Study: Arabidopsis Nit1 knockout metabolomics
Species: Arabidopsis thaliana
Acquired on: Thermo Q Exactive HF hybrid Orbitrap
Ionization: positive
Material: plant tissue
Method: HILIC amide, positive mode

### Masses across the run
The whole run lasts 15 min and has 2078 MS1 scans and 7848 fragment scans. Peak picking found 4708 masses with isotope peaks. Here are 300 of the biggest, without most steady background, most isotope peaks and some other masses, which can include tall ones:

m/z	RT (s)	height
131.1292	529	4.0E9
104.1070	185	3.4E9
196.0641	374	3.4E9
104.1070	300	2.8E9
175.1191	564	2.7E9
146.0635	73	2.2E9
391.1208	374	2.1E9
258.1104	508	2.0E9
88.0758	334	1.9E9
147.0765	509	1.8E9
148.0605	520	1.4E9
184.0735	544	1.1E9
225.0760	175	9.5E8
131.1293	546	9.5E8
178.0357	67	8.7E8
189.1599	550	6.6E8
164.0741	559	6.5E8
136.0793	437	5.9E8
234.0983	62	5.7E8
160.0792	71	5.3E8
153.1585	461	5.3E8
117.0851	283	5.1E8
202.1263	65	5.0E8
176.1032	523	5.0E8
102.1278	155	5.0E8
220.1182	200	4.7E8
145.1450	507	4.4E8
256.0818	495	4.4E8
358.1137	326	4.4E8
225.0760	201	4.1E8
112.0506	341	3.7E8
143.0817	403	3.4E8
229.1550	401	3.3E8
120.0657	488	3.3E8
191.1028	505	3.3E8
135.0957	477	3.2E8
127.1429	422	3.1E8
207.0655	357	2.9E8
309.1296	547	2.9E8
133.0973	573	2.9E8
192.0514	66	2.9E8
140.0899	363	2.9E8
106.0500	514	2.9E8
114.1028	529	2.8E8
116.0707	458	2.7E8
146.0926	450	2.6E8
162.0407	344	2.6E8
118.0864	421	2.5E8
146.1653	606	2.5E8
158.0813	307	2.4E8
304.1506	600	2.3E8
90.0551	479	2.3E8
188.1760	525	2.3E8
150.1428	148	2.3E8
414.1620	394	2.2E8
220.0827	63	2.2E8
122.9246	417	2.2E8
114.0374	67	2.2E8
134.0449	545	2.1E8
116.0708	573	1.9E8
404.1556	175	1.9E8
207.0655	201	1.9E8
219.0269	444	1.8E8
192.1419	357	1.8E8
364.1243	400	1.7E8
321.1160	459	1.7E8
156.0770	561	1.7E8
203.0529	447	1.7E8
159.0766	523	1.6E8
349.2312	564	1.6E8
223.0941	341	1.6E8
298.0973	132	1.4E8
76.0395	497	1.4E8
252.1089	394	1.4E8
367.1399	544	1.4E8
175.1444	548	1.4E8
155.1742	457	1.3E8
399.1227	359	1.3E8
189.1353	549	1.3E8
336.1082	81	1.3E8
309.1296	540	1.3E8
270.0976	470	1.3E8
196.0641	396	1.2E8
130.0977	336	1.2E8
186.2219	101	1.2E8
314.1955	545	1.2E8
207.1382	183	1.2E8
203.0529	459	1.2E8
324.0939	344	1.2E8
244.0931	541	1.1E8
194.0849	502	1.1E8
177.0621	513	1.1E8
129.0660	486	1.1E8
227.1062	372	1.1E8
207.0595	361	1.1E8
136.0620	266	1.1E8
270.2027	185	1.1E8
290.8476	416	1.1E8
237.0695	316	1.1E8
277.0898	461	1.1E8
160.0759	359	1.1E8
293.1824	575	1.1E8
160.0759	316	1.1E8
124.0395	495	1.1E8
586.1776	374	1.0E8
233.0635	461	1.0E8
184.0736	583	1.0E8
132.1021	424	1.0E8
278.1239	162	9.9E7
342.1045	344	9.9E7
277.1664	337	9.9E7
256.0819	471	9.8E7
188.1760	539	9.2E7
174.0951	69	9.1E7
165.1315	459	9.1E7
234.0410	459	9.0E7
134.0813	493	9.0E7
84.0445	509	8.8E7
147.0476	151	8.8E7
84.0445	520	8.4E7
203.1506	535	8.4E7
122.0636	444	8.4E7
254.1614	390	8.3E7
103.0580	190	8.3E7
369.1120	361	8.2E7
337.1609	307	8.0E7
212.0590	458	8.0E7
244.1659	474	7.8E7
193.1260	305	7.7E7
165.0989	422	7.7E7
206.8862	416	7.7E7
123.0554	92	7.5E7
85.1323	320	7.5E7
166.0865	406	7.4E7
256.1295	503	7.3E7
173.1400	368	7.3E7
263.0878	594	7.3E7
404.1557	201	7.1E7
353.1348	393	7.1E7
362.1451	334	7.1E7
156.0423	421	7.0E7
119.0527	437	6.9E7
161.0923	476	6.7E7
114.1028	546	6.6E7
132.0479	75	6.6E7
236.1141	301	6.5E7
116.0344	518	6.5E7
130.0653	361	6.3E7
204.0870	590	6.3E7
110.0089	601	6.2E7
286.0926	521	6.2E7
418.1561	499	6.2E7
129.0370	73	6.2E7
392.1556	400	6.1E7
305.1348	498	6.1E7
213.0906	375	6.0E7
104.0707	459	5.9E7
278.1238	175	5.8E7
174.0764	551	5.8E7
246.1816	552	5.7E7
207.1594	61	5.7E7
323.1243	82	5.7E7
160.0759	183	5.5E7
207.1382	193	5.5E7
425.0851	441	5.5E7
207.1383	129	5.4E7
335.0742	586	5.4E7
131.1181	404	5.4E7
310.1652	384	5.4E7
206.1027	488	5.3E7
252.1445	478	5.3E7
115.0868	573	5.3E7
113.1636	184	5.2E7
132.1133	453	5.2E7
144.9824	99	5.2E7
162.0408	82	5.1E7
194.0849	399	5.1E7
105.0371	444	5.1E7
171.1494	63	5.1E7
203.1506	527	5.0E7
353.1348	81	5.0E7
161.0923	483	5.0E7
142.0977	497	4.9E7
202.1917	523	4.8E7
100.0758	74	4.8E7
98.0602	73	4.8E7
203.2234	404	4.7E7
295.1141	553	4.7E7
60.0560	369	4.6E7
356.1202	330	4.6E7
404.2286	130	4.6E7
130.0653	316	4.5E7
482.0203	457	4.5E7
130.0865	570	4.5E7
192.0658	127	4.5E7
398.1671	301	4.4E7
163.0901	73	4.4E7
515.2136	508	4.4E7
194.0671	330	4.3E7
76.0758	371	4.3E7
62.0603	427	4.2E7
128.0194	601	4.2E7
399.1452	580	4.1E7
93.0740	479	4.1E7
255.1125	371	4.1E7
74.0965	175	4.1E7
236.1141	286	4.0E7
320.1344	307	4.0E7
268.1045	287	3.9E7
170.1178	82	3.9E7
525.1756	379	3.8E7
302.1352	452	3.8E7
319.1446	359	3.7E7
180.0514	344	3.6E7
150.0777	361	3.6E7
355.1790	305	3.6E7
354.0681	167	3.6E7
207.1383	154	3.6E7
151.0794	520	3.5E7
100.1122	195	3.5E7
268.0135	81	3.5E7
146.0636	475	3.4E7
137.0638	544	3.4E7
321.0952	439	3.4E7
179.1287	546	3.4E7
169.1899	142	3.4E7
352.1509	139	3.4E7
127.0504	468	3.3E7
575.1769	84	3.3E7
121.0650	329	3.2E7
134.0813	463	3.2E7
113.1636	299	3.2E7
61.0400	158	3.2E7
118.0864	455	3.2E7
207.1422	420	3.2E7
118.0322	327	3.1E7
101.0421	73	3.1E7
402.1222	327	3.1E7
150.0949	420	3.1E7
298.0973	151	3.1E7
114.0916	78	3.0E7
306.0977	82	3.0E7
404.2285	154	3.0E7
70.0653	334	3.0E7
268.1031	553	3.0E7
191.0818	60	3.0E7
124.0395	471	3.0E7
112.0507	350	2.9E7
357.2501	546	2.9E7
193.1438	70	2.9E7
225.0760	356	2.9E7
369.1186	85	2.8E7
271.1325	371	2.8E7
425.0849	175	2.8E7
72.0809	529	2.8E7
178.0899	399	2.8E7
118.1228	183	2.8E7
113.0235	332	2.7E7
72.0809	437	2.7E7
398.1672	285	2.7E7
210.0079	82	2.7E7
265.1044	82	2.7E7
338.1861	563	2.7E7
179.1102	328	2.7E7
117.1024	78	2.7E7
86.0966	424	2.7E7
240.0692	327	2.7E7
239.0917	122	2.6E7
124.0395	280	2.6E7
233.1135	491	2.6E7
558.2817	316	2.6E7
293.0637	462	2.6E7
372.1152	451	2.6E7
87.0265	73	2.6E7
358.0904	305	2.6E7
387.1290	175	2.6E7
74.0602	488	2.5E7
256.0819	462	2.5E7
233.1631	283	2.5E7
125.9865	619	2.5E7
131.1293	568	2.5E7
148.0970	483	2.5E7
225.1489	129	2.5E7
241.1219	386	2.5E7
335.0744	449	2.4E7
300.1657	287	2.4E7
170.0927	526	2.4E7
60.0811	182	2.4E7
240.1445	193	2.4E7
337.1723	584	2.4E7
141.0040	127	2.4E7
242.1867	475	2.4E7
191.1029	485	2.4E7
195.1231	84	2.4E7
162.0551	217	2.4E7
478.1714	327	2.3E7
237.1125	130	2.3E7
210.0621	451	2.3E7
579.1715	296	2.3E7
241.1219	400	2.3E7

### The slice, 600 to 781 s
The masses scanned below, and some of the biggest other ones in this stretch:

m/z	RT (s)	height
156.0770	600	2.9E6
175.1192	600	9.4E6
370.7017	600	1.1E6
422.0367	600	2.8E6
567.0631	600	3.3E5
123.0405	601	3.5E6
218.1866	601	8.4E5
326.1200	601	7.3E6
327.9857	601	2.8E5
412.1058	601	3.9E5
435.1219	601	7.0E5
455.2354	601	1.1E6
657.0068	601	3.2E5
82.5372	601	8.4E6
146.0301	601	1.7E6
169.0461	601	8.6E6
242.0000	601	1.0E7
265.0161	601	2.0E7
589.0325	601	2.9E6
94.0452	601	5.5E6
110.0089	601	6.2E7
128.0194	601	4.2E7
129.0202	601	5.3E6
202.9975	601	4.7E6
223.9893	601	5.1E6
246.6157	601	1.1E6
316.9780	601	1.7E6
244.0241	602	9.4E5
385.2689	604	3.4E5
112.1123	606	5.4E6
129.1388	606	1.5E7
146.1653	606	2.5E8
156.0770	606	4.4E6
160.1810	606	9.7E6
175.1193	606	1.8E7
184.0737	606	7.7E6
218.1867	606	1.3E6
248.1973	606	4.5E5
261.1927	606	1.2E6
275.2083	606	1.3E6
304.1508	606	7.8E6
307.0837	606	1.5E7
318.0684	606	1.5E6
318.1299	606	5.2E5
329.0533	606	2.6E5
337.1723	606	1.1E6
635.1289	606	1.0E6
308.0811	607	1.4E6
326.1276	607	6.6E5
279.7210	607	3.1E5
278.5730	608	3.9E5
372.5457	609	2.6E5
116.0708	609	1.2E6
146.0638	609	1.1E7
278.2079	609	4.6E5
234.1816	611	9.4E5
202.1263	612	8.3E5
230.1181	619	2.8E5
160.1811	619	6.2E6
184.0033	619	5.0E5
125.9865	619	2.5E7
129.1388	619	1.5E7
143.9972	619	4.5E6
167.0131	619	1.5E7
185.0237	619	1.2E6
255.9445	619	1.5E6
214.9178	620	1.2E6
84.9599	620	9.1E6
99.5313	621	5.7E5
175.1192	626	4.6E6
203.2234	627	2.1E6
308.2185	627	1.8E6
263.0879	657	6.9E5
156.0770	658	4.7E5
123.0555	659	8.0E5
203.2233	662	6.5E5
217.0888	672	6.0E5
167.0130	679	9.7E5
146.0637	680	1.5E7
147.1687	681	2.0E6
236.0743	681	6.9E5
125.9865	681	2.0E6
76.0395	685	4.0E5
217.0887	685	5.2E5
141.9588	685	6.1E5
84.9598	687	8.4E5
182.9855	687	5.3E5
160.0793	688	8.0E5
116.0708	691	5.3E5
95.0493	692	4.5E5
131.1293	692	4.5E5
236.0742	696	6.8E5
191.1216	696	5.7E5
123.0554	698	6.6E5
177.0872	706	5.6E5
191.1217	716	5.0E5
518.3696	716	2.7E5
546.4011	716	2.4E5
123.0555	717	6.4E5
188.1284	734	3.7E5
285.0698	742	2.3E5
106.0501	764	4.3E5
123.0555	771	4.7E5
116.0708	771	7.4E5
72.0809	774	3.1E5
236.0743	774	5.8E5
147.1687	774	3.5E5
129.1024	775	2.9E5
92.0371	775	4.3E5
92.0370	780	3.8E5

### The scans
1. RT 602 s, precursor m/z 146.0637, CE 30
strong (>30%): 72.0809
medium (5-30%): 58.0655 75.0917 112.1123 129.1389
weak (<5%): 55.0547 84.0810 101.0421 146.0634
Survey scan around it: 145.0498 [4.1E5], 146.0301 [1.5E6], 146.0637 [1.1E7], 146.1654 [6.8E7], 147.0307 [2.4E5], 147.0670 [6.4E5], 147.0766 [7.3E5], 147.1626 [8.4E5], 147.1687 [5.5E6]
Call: Ion C6H12NOS+, likely [M+H]+ of C6H11NOS; structure open. Confidence 0.91.
Chance of each structure for C6H11NOS [M+H]+:
  2-propan-2-yl-1,3-thiazolidin-4-one, CC(C)C1NC(=O)CS1, p=0.12
  6,6-dimethylthiomorpholin-3-one, CC1(C)CNC(=O)CS1, p=0.05
  2-propyl-1,3-thiazolidin-4-one, CCCC1NC(=O)CS1, p=0.04
  not listed, p=0.79
Peak assignments:
  58.0655 C3H8N+ (C3H4OS lost)
  72.0809 C4H10N+ (C2H2OS lost)
  84.0810 C5H10N+ (CH2OS lost)
  101.0421 C5H9S+ (CH3NO lost)
  146.0634 C6H12NOS+ (precursor)

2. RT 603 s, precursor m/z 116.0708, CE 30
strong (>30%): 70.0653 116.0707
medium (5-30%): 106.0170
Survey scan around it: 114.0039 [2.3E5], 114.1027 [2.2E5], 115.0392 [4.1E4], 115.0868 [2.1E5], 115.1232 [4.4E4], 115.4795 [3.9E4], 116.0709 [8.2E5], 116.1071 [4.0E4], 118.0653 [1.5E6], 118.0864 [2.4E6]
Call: Ion formula C5H10NO2+; adduct and structure open. May be an in-source fragment. Confidence 1.00.
Peak assignments:
  70.0653 C4H8N+ (CH2O2 lost)
  116.0707 C5H10NO2+ (precursor)

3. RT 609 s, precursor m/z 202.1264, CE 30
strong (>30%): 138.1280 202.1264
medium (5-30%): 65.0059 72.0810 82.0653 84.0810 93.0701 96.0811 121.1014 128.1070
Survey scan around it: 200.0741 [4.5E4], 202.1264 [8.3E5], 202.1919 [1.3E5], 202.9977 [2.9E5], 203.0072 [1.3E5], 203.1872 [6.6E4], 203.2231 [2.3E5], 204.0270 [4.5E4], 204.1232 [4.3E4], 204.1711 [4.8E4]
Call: Tentative: 9-methanesulfinylnonanenitrile (C10H19NOS, [M+H]+), CS(=O)CCCCCCCCC#N, or a close isomer.
Peak assignments:
  82.0653 C5H8N+
  93.0701 C7H9+
  96.0811 C6H10N+
  121.1014 C9H13+
  138.1280 C9H16N+ (CH4OS lost)
  202.1264 C10H20NOS+ (precursor)

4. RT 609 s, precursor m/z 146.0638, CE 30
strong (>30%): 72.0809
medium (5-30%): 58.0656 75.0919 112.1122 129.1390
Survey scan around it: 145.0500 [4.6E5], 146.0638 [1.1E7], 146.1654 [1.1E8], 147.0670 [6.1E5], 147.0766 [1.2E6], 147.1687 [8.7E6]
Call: Ion C6H12NOS+, likely [M+H]+ of C6H11NOS; structure open. Confidence 0.91.
Chance of each structure for C6H11NOS [M+H]+:
  2-propan-2-yl-1,3-thiazolidin-4-one, CC(C)C1NC(=O)CS1, p=0.12
  6,6-dimethylthiomorpholin-3-one, CC1(C)CNC(=O)CS1, p=0.05
  2-propyl-1,3-thiazolidin-4-one, CCCC1NC(=O)CS1, p=0.04
  not listed, p=0.79
Peak assignments:
  58.0656 C3H8N+ (C3H4OS lost)
  72.0809 C4H10N+ (C2H2OS lost)

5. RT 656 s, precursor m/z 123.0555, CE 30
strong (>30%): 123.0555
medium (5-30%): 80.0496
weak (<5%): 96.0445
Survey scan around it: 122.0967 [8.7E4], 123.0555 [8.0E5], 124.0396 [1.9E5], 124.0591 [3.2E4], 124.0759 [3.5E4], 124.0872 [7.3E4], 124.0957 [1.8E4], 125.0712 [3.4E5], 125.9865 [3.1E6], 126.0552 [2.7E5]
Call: Best structure, with high confidence: Nicotinamide, NC(=O)c1cccnc1 (C6H6N2O, [M+H]+). Confidence 0.93.
Chance of each structure for C6H6N2O [M+H]+:
  Nicotinamide, NC(=O)c1cccnc1, p=0.93
  Isonicotinamide, NC(=O)c1ccncc1, p=0.04
  not listed, p=0.03
Peak assignments:
  80.0496 C5H6N+ (HNCO lost)
  96.0445 C5H6NO+ (HCN lost)
  123.0555 C6H7N2O+ (precursor)

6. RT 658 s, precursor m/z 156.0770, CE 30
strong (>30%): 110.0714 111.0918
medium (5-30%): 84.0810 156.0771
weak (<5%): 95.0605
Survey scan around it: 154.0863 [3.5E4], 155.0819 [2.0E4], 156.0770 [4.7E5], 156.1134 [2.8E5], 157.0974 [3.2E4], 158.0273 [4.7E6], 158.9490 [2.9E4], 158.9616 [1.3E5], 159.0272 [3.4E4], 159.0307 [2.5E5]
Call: Best structure, with high confidence: histidine, NC(Cc1c[nH]cn1)C(=O)O (C6H9N3O2, [M+H]+). Confidence 0.91.
Chance of each structure for C6H9N3O2 [M+H]+:
  histidine, NC(Cc1c[nH]cn1)C(=O)O, p=0.91
  not listed, p=0.09
Peak assignments:
  84.0810 C5H10N+ (CN2O2 lost)
  95.0605 C5H7N2+ (CH3NO2 lost)
  110.0714 C5H8N3+ histidine immonium
  156.0771 C6H10N3O2+ (precursor)

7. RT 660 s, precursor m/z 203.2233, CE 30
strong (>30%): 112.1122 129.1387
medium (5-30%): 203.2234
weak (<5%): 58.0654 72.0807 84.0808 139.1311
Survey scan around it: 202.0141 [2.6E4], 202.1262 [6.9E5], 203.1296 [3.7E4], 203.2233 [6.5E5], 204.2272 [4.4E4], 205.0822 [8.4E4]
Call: Spermine, C10H26N4, [M+H]+, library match (level 2). SMILES N(CCCN)CCCCNCCCN.
Peak assignments:
  58.0654 C3H8N+
  72.0807 C4H10N+
  84.0808 C5H10N+
  129.1387 C7H17N2+ from *CCCCNCCCN
  203.2234 C10H27N4+ (precursor)

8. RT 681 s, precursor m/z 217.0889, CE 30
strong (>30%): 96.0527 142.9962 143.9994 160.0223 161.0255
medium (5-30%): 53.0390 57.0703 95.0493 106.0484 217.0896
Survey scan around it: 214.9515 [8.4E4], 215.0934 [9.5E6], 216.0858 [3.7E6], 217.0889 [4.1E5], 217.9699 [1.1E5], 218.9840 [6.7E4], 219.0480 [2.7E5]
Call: Probably not a sample metabolite as such: magnesium adduct ion, MgC4H16N3O4Na+. Confidence 0.55.

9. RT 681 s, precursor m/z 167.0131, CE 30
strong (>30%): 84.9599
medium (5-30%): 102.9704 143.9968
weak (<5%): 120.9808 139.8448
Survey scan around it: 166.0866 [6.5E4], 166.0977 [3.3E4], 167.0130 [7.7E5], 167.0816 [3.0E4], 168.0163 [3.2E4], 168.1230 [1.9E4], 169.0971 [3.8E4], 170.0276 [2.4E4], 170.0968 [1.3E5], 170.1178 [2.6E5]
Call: Reads as inorganic or metal-containing ion. Confidence 0.80.

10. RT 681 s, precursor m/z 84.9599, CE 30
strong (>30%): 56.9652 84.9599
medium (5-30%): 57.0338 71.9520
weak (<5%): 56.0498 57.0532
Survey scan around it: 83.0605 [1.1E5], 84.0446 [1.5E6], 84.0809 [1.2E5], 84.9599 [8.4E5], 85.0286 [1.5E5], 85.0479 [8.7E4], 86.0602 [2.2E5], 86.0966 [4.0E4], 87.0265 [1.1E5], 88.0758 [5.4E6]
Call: Reads as inorganic or metal-containing ion. Confidence 0.80.

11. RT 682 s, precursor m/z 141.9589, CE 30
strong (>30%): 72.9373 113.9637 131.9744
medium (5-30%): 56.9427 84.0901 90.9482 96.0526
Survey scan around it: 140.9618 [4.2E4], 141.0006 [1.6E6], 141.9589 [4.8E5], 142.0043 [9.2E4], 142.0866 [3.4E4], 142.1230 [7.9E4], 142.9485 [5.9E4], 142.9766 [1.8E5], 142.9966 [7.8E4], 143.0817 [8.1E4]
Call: Reads as inorganic or metal-containing ion. Confidence 0.80.

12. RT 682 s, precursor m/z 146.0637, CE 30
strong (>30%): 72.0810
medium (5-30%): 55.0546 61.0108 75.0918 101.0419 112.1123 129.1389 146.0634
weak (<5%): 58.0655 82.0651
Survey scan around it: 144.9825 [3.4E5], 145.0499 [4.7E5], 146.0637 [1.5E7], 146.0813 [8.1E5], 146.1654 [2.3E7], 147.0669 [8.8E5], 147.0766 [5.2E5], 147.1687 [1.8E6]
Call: Ion C6H12NOS+, likely [M+H]+ of C6H11NOS; structure open. Confidence 0.90. The spectrum may be mixed.
Chance of each structure for C6H11NOS [M+H]+:
  2-propan-2-yl-1,3-thiazolidin-4-one, CC(C)C1NC(=O)CS1, p=0.12
  6,6-dimethylthiomorpholin-3-one, CC1(C)CNC(=O)CS1, p=0.05
  2-propyl-1,3-thiazolidin-4-one, CCCC1NC(=O)CS1, p=0.04
  not listed, p=0.79
Peak assignments:
  55.0546 C4H7+ (C2H5NOS lost)
  58.0655 C3H8N+ (C3H4OS lost)
  61.0108 C2H5S+ (C4H7NO lost)
  72.0810 C4H10N+ (C2H2OS lost)
  82.0651 C5H8N+ (CH4OS lost)
  101.0419 C5H9S+ (CH3NO lost)
  146.0634 C6H12NOS+ (precursor)

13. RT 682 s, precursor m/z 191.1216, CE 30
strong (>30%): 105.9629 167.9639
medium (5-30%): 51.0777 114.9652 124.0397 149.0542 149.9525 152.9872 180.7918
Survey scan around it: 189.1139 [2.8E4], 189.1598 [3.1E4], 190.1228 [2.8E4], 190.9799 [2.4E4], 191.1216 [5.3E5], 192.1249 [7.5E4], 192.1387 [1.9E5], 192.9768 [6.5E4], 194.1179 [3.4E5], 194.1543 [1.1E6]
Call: Reads as inorganic or metal-containing ion. This scan alone may not settle the call. Confidence 0.78.

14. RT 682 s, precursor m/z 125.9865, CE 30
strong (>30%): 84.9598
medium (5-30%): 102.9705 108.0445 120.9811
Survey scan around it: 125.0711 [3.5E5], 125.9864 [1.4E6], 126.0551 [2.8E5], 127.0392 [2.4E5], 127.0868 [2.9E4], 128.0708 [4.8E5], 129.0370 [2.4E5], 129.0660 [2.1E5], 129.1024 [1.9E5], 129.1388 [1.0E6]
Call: Probably not a sample metabolite as such: calcium adduct ion, CaC3H4NO2+. Confidence 0.65.

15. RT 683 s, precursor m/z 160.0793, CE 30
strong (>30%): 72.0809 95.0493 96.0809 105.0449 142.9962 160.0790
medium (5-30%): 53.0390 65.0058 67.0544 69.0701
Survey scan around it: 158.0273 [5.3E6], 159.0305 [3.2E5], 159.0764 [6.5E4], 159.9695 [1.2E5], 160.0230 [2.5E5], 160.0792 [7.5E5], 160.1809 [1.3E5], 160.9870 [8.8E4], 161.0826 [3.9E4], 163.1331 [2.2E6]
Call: Tentatively 6-methylsulfinylhexanenitrile, C[S+]([O-])CCCCCC#N (C7H13NOS, [M+H]+). Confidence 0.51.
Chance of each structure for C7H13NOS [M+H]+:
  6-methylsulfinylhexanenitrile, C[S+]([O-])CCCCCC#N, p=0.51
  6-(methylthio)hexanenitrile oxide, CSCCCCCC#[N+][O-], p=0.07
  not listed, p=0.42
Peak assignments:
  53.0390 C4H5+
  65.0058 CH5OS+ (C6H9N lost)
  67.0544 C5H7+ (C2H7NOS lost)
  69.0701 C5H9+ (C2H5NOS lost)
  72.0809 C4H10N+ (C3H4OS lost)
  95.0493 C6H7O+
  96.0809 C6H10N+ (CH4OS lost)
  160.0790 C7H14NOS+ (precursor)

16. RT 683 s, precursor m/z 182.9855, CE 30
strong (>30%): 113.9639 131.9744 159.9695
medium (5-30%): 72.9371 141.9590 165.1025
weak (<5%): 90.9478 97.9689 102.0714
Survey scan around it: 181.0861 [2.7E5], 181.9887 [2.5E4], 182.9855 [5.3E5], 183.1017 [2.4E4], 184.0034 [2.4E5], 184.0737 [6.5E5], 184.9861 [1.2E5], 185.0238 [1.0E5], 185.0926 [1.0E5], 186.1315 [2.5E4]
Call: Reads as inorganic or metal-containing ion. Confidence 0.80.

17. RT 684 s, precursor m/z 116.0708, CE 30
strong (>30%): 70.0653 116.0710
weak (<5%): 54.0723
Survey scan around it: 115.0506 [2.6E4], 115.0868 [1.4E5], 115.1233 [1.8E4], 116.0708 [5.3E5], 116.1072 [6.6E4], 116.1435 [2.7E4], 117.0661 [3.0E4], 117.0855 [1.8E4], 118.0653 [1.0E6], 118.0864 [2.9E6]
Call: Ion C5H10NO2+, likely [M+H]+ of C5H9NO2; structure open. This scan alone may not settle the call. Confidence 0.73.
Chance of each structure for C5H9NO2 [M+H]+:
  Proline, O=C(O)C1CCCN1, p=0.32
  not listed, p=0.68
Peak assignments:
  70.0653 C4H8N+ (CH2O2 lost)
  116.0710 C5H10NO2+ (precursor)

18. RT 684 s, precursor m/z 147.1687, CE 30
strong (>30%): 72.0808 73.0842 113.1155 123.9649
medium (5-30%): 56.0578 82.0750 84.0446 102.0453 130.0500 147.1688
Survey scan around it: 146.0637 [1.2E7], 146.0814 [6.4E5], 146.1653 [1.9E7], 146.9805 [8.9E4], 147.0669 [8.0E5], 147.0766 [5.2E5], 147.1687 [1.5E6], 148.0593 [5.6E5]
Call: Ion formula C7H20N3+; adduct and structure open. What was isolated is the M+1 isotope of that ion. The spectrum may be mixed.

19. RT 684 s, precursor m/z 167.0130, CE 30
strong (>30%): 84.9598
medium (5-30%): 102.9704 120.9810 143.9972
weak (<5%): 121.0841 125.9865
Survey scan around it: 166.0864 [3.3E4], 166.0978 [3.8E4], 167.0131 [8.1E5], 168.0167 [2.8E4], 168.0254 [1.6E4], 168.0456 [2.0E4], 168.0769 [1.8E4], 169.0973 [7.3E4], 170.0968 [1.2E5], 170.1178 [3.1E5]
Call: Reads as inorganic or metal-containing ion. Confidence 0.80.

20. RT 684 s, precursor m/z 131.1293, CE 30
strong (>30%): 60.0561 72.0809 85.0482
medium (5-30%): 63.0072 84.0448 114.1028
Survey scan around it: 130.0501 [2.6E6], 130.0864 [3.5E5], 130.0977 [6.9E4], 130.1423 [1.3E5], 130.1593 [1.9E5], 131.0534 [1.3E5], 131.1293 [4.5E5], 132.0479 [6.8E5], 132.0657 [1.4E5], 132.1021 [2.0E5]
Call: Tentatively Agmatine, N=C(N)NCCCCN (C5H14N4, [M+H]+). Confidence 0.69.
Chance of each structure for C5H14N4 [M+H]+:
  Agmatine, N=C(N)NCCCCN, p=0.69
  not listed, p=0.31
Peak assignments:
  72.0809 C4H10N+ (CH5N3 lost)
  114.1028 C5H12N3+ (NH3 lost)

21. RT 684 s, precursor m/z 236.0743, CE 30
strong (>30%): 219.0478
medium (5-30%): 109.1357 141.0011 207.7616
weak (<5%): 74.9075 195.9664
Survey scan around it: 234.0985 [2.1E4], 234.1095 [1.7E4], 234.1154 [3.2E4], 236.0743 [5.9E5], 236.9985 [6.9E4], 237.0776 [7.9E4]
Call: Ion formula probably C12H14NO2S+. Confidence 0.74.
Peak assignments:
  141.0011 C6H5O2S+ (C6H9N lost)
  219.0478 C12H11O2S+ (NH3 lost)

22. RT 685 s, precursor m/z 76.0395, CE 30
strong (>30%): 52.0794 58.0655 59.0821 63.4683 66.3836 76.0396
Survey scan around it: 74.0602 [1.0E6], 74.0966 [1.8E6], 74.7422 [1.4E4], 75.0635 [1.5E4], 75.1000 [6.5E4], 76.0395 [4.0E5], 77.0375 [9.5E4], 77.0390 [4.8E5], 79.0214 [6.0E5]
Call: Ion formula probably C2H6NO2+. Much of the strong signal is not assigned to this ion.

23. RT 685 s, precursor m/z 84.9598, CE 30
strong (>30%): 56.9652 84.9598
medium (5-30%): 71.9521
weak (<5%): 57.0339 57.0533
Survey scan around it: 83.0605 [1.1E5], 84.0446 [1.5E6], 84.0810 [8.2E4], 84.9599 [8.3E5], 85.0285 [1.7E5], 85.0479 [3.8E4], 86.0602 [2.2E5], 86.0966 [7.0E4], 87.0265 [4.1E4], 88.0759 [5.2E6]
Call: Reads as inorganic or metal-containing ion. Confidence 0.80.

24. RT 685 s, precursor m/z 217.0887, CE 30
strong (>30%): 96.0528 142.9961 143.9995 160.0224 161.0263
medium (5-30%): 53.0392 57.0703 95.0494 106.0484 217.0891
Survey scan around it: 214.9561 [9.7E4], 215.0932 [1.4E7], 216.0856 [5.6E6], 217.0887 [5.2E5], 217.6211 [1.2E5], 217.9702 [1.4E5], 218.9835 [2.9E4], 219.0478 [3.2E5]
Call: Probably not a sample metabolite as such: magnesium adduct ion, MgC4H16N3O4Na+. Confidence 0.55.

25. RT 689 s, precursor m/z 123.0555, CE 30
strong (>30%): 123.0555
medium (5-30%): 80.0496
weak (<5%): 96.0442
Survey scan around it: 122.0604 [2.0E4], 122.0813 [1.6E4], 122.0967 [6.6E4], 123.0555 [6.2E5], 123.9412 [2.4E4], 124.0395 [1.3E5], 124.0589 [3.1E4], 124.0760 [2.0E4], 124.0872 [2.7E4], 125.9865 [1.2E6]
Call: Best structure, with high confidence: Nicotinamide, NC(=O)c1cccnc1 (C6H6N2O, [M+H]+). Confidence 0.93.
Chance of each structure for C6H6N2O [M+H]+:
  Nicotinamide, NC(=O)c1cccnc1, p=0.93
  Isonicotinamide, NC(=O)c1ccncc1, p=0.04
  not listed, p=0.03
Peak assignments:
  80.0496 C5H6N+ (HNCO lost)
  96.0442 C5H6NO+ (HCN lost)
  123.0555 C6H7N2O+ (precursor)

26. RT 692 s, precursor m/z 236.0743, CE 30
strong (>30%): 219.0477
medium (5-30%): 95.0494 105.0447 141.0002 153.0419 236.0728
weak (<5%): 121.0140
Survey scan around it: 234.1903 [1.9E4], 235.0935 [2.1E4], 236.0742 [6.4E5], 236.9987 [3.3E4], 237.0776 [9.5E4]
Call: Best structure, with high confidence: Diphenylsulfone, O=S(=O)(c1ccccc1)c1ccccc1 (C12H10O2S, [M+NH4]+). Confidence 0.95.
Chance of each structure for C12H10O2S [M+NH4]+:
  Diphenylsulfone, O=S(=O)(c1ccccc1)c1ccccc1, p=0.95
  not listed, p=0.05
Peak assignments:
  95.0494 C6H7O+
  141.0002 C6H5O2S+ from *S(=O)(=O)c1ccccc1
  219.0477 C12H11O2S+ (NH3 lost)
  236.0728 C12H14NO2S+ (precursor)

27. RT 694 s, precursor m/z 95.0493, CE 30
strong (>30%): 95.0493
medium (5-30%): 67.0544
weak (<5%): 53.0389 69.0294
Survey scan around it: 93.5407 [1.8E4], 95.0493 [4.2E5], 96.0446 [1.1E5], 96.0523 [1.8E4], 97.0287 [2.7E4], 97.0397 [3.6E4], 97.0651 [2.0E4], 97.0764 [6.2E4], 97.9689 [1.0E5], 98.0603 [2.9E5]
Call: Ion formula C6H7O+; adduct and structure open. May be an in-source fragment. Confidence 1.00.
Peak assignments:
  53.0389 C4H5+ (C2H2O lost)
  67.0544 C5H7+ (CO lost)
  95.0493 C6H7O+ (precursor)

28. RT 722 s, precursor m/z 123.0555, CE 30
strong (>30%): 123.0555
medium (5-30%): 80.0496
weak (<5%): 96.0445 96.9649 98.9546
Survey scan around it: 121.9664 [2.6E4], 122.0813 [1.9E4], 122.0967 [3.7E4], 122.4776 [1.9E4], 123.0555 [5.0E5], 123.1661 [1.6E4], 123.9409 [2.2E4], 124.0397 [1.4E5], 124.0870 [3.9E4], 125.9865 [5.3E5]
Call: Ion C6H7N2O+, likely [M+H]+ of C6H6N2O; structure open. Confidence 0.98.
Chance of each structure for C6H6N2O [M+H]+:
  Nicotinamide, NC(=O)c1cccnc1, p=0.48
  Isonicotinamide, NC(=O)c1ccncc1, p=0.34
  not listed, p=0.18
Peak assignments:
  80.0496 C5H6N+ (HNCO lost)
  96.0445 C5H6NO+ (HCN lost)
  123.0555 C6H7N2O+ (precursor)

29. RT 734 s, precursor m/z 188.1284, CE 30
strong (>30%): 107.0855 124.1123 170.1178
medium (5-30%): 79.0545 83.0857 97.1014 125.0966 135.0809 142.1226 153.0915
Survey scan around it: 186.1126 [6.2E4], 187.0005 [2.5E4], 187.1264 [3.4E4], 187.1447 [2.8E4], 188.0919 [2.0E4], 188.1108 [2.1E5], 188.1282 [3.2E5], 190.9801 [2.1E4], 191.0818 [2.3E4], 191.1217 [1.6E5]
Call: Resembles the [M+H]+ spectrum of Azelaic acid (O=C(O)CCCCCCCC(=O)O, m/z 189.1121); the precursor differs by +HN -O. (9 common, 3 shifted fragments) Formula C9H17NO3, [M+H]+. The formula is firmer than the structure.
Peak assignments:
  79.0545 C6H7+
  83.0857 C6H11+
  97.1014 C7H13+ (C2H5NO3 lost)
  107.0855 C8H11+
  124.1123 C8H14N+ (CH2O2 + H2O lost)
  125.0966 C8H13O+ (CH5NO2 lost)
  135.0809 C9H11O+ (2 H2O + NH3 lost)
  142.1226 C8H16NO+ (CH2O2 lost)
  153.0915 C9H13O2+ (H2O + NH3 lost)
  170.1178 C9H16NO2+ (H2O lost)

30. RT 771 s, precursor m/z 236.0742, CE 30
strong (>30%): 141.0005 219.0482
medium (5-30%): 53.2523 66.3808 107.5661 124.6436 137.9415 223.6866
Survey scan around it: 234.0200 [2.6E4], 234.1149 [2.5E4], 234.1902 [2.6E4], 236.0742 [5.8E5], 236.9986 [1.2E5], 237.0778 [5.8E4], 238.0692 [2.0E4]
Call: Ion formula C12H14NO2S+; adduct and structure open. Confidence 0.94.
Peak assignments:
  141.0005 C6H5O2S+ (C6H9N lost)
  219.0482 C12H11O2S+ (NH3 lost)

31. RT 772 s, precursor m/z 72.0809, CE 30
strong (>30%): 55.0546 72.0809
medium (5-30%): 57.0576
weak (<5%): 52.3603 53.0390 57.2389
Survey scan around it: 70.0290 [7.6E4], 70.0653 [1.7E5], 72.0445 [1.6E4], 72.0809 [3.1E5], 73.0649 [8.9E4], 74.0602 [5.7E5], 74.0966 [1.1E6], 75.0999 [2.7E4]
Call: Ion formula C4H10N+; adduct and structure open. May be an in-source fragment. Confidence 1.00.
Peak assignments:
  55.0546 C4H7+ (NH3 lost)
  72.0809 C4H10N+ (precursor)

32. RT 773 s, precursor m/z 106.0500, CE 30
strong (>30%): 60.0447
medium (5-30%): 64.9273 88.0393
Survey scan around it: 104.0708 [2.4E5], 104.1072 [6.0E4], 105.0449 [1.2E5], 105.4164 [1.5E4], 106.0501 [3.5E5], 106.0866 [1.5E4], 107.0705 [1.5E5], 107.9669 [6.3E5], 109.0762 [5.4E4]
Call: Tentatively SERINE, NC(CO)C(=O)O (C3H7NO3, [M+H]+). Confidence 0.62.
Chance of each structure for C3H7NO3 [M+H]+:
  SERINE, NC(CO)C(=O)O, p=0.62
  not listed, p=0.38
Peak assignments:
  60.0447 C2H6NO+ (CH2O2 lost)
  88.0393 C3H6NO2+ (H2O lost)

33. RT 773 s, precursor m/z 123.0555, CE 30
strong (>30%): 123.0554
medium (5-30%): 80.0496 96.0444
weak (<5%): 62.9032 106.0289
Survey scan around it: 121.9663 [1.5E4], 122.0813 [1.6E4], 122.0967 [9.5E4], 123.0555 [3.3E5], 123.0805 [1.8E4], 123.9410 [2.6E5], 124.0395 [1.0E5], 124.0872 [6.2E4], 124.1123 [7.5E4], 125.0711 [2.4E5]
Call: Likely Nicotinamide, NC(=O)c1cccnc1 (C6H6N2O, [M+H]+). Confidence 0.75. Class: Pyridines and derivatives.
Chance of each structure for C6H6N2O [M+H]+:
  Nicotinamide, NC(=O)c1cccnc1, p=0.75
  not listed, p=0.25
Peak assignments:
  80.0496 C5H6N+ (HNCO lost)
  96.0444 C5H6NO+ (HCN lost)
  106.0289 C6H4NO+ (NH3 lost)
  123.0554 C6H7N2O+ (precursor)

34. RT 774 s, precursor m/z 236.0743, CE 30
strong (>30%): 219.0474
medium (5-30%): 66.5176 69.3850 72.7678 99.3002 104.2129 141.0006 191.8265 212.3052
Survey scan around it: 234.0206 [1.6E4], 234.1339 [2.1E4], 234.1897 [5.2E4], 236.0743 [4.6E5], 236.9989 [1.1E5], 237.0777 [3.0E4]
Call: Ion formula C12H14NO2S+; adduct and structure open. Confidence 0.92.
Peak assignments:
  141.0006 C6H5O2S+ (C6H9N lost)
  219.0474 C12H11O2S+ (NH3 lost)

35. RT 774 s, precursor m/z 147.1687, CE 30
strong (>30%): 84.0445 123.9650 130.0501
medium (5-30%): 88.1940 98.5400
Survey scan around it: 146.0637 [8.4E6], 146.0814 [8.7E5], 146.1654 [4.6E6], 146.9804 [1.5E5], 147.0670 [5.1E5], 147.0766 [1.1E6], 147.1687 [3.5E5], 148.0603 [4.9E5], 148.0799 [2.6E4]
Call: Ion formula C7H20N3+; adduct and structure open. What was isolated is the M+1 isotope of that ion. The spectrum may be mixed.

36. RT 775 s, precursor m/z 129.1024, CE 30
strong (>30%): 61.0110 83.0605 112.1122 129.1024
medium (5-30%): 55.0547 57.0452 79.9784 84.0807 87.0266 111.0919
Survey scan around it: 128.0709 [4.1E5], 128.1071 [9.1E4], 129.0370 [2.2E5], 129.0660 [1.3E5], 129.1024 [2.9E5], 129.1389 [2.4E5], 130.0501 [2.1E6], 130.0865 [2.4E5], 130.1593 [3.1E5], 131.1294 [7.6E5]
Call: Ion C6H13N2O+, likely [M+H]+ of C6H12N2O; structure open. Much of the strong signal is not assigned to this ion. The spectrum may be mixed.

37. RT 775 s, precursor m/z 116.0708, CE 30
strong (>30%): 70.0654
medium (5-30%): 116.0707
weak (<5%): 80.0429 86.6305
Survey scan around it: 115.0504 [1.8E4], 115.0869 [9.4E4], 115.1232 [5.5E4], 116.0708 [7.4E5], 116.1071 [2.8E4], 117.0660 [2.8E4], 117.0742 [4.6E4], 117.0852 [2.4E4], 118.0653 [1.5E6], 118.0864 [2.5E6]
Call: Ion C5H10NO2+, likely [M+H]+ of C5H9NO2; structure open. This scan alone may not settle the call. Confidence 0.73.
Chance of each structure for C5H9NO2 [M+H]+:
  Proline, O=C(O)C1CCCN1, p=0.32
  not listed, p=0.68
Peak assignments:
  70.0654 C4H8N+ (CH2O2 lost)
  116.0707 C5H10NO2+ (precursor)

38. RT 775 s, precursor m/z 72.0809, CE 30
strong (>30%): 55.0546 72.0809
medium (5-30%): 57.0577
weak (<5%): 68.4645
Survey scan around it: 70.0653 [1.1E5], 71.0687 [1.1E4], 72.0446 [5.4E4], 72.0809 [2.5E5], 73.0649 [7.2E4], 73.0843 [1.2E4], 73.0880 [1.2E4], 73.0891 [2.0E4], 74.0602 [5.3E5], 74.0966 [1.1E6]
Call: Ion formula C4H10N+; adduct and structure open. May be an in-source fragment. Confidence 1.00.
Peak assignments:
  55.0546 C4H7+ (NH3 lost)
  72.0809 C4H10N+ (precursor)

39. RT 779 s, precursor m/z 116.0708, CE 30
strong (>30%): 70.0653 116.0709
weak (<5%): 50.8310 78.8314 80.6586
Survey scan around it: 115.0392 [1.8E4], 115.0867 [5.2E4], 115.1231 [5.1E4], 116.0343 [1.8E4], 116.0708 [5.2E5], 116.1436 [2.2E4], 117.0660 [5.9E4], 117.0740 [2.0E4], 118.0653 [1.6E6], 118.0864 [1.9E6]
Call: Best structure, with high confidence: Proline, O=C(O)C1CCCN1 (C5H9NO2, [M+H]+). Confidence 0.90. Class: Carboxylic acids and derivatives. This scan alone may not settle the call.
Chance of each structure for C5H9NO2 [M+H]+:
  Proline, O=C(O)C1CCCN1, p=0.90
  not listed, p=0.10
Peak assignments:
  70.0653 C4H8N+ pyrrolinium (proline/pyrrolidine immonium)
  116.0709 C5H10NO2+ (precursor)

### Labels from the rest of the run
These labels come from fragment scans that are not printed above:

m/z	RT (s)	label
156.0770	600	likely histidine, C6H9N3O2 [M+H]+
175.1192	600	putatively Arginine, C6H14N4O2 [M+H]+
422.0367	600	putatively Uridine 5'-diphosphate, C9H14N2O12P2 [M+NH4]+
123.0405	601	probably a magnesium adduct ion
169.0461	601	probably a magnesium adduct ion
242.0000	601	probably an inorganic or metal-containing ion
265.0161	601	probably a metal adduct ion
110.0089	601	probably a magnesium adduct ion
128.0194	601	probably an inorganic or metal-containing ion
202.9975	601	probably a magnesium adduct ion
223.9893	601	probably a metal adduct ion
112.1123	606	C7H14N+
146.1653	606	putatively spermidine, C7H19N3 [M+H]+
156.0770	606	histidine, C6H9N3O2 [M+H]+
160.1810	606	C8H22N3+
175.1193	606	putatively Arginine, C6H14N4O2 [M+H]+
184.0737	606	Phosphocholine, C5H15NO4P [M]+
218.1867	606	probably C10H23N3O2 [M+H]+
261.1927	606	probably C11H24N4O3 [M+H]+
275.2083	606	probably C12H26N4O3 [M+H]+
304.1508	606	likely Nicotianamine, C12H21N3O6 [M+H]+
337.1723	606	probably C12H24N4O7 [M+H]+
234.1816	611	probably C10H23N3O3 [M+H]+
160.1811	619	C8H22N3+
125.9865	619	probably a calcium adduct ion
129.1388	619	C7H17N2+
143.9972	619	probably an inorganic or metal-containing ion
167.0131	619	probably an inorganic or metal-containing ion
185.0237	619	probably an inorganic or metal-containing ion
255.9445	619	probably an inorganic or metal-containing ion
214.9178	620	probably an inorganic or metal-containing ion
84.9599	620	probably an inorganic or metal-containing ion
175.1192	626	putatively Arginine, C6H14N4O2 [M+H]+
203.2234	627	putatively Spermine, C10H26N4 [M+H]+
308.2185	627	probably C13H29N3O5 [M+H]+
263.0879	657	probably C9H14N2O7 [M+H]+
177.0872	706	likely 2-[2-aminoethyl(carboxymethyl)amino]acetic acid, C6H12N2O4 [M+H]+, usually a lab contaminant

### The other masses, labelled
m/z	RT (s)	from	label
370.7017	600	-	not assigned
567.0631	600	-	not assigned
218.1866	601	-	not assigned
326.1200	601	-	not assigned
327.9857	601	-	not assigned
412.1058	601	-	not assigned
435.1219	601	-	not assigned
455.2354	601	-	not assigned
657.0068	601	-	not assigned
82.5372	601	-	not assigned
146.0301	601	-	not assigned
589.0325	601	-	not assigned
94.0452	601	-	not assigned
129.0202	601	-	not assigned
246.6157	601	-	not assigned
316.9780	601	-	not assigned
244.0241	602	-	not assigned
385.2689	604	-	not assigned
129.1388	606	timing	probably [M+H-NH3]+ of the molecule that gives 146.1653 (putatively spermidine)
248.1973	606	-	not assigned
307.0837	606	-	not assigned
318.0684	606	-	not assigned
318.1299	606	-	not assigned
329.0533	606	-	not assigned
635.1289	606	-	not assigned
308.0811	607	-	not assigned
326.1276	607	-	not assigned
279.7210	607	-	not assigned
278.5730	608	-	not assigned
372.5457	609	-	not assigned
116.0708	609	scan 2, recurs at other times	C5H10NO2+ (perhaps background, or a peak's tail)
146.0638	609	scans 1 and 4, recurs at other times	probably C6H11NOS [M+H]+ (perhaps background, or a peak's tail)
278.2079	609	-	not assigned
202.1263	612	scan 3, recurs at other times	tentatively 9-methanesulfinylnonanenitrile or an isomer, C10H19NOS [M+H]+ (perhaps background, or a peak's tail)
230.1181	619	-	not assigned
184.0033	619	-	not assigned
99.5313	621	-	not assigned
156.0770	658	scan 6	histidine, C6H9N3O2 [M+H]+
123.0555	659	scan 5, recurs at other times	Nicotinamide, C6H6N2O [M+H]+ (perhaps background, or a peak's tail)
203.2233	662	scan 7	putatively Spermine, C10H26N4 [M+H]+
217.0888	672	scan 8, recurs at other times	probably a magnesium adduct ion (perhaps background, or a peak's tail)
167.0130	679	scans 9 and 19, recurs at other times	probably an inorganic or metal-containing ion (perhaps background, or a peak's tail)
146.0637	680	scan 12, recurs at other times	probably C6H11NOS [M+H]+ (the spectrum may be mixed) (perhaps background, or a peak's tail)
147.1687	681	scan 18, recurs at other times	perhaps an isotope peak of C7H20N3+ (perhaps background, or a peak's tail)
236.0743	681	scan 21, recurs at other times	tentatively C12H14NO2S+ (perhaps background, or a peak's tail)
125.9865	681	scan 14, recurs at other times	probably a calcium adduct ion (perhaps background, or a peak's tail)
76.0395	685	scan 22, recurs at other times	tentatively C2H6NO2+ (the spectrum may be mixed) (perhaps background, or a peak's tail)
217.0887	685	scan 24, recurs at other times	probably a magnesium adduct ion (perhaps background, or a peak's tail)
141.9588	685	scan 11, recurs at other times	probably an inorganic or metal-containing ion (perhaps background, or a peak's tail)
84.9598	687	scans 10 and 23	probably an inorganic or metal-containing ion
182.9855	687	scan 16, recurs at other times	probably an inorganic or metal-containing ion (perhaps background, or a peak's tail)
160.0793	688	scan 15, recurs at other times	tentatively 6-methylsulfinylhexanenitrile, C7H13NOS [M+H]+ (perhaps background, or a peak's tail)
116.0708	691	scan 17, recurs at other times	probably C5H9NO2 [M+H]+ (perhaps background, or a peak's tail)
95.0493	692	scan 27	C6H7O+
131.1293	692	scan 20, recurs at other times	tentatively Agmatine, C5H14N4 [M+H]+ (perhaps background, or a peak's tail)
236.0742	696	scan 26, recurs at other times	Diphenylsulfone, C12H10O2S [M+NH4]+, usually a lab contaminant (perhaps background, or a peak's tail)
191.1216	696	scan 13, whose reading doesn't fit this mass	not assigned
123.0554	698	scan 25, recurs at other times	Nicotinamide, C6H6N2O [M+H]+ (perhaps background, or a peak's tail)
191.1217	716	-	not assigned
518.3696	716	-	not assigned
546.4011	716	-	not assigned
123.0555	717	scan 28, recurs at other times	probably C6H6N2O [M+H]+ (perhaps background, or a peak's tail)
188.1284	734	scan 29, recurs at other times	probably C9H17NO3 [M+H]+ (perhaps background, or a peak's tail)
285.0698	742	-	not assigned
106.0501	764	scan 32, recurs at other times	tentatively SERINE, C3H7NO3 [M+H]+ (perhaps background, or a peak's tail)
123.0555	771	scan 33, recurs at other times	likely Nicotinamide, C6H6N2O [M+H]+ (perhaps background, or a peak's tail)
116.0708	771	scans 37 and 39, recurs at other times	likely Proline, C5H9NO2 [M+H]+ (perhaps background, or a peak's tail)
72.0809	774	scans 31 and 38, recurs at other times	C4H10N+ (perhaps background, or a peak's tail)
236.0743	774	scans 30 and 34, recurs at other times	C12H14NO2S+ (perhaps background, or a peak's tail)
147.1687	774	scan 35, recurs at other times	perhaps an isotope peak of C7H20N3+ (perhaps background, or a peak's tail)
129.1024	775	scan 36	probably C6H12N2O [M+H]+ (the spectrum may be mixed)
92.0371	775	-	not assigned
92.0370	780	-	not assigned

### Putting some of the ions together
- At 606 s, 2 masses probably come from one molecule, putatively spermidine (C7H19N3): 146.1653 [M+H]+ and 129.1388 [M+H-NH3]+.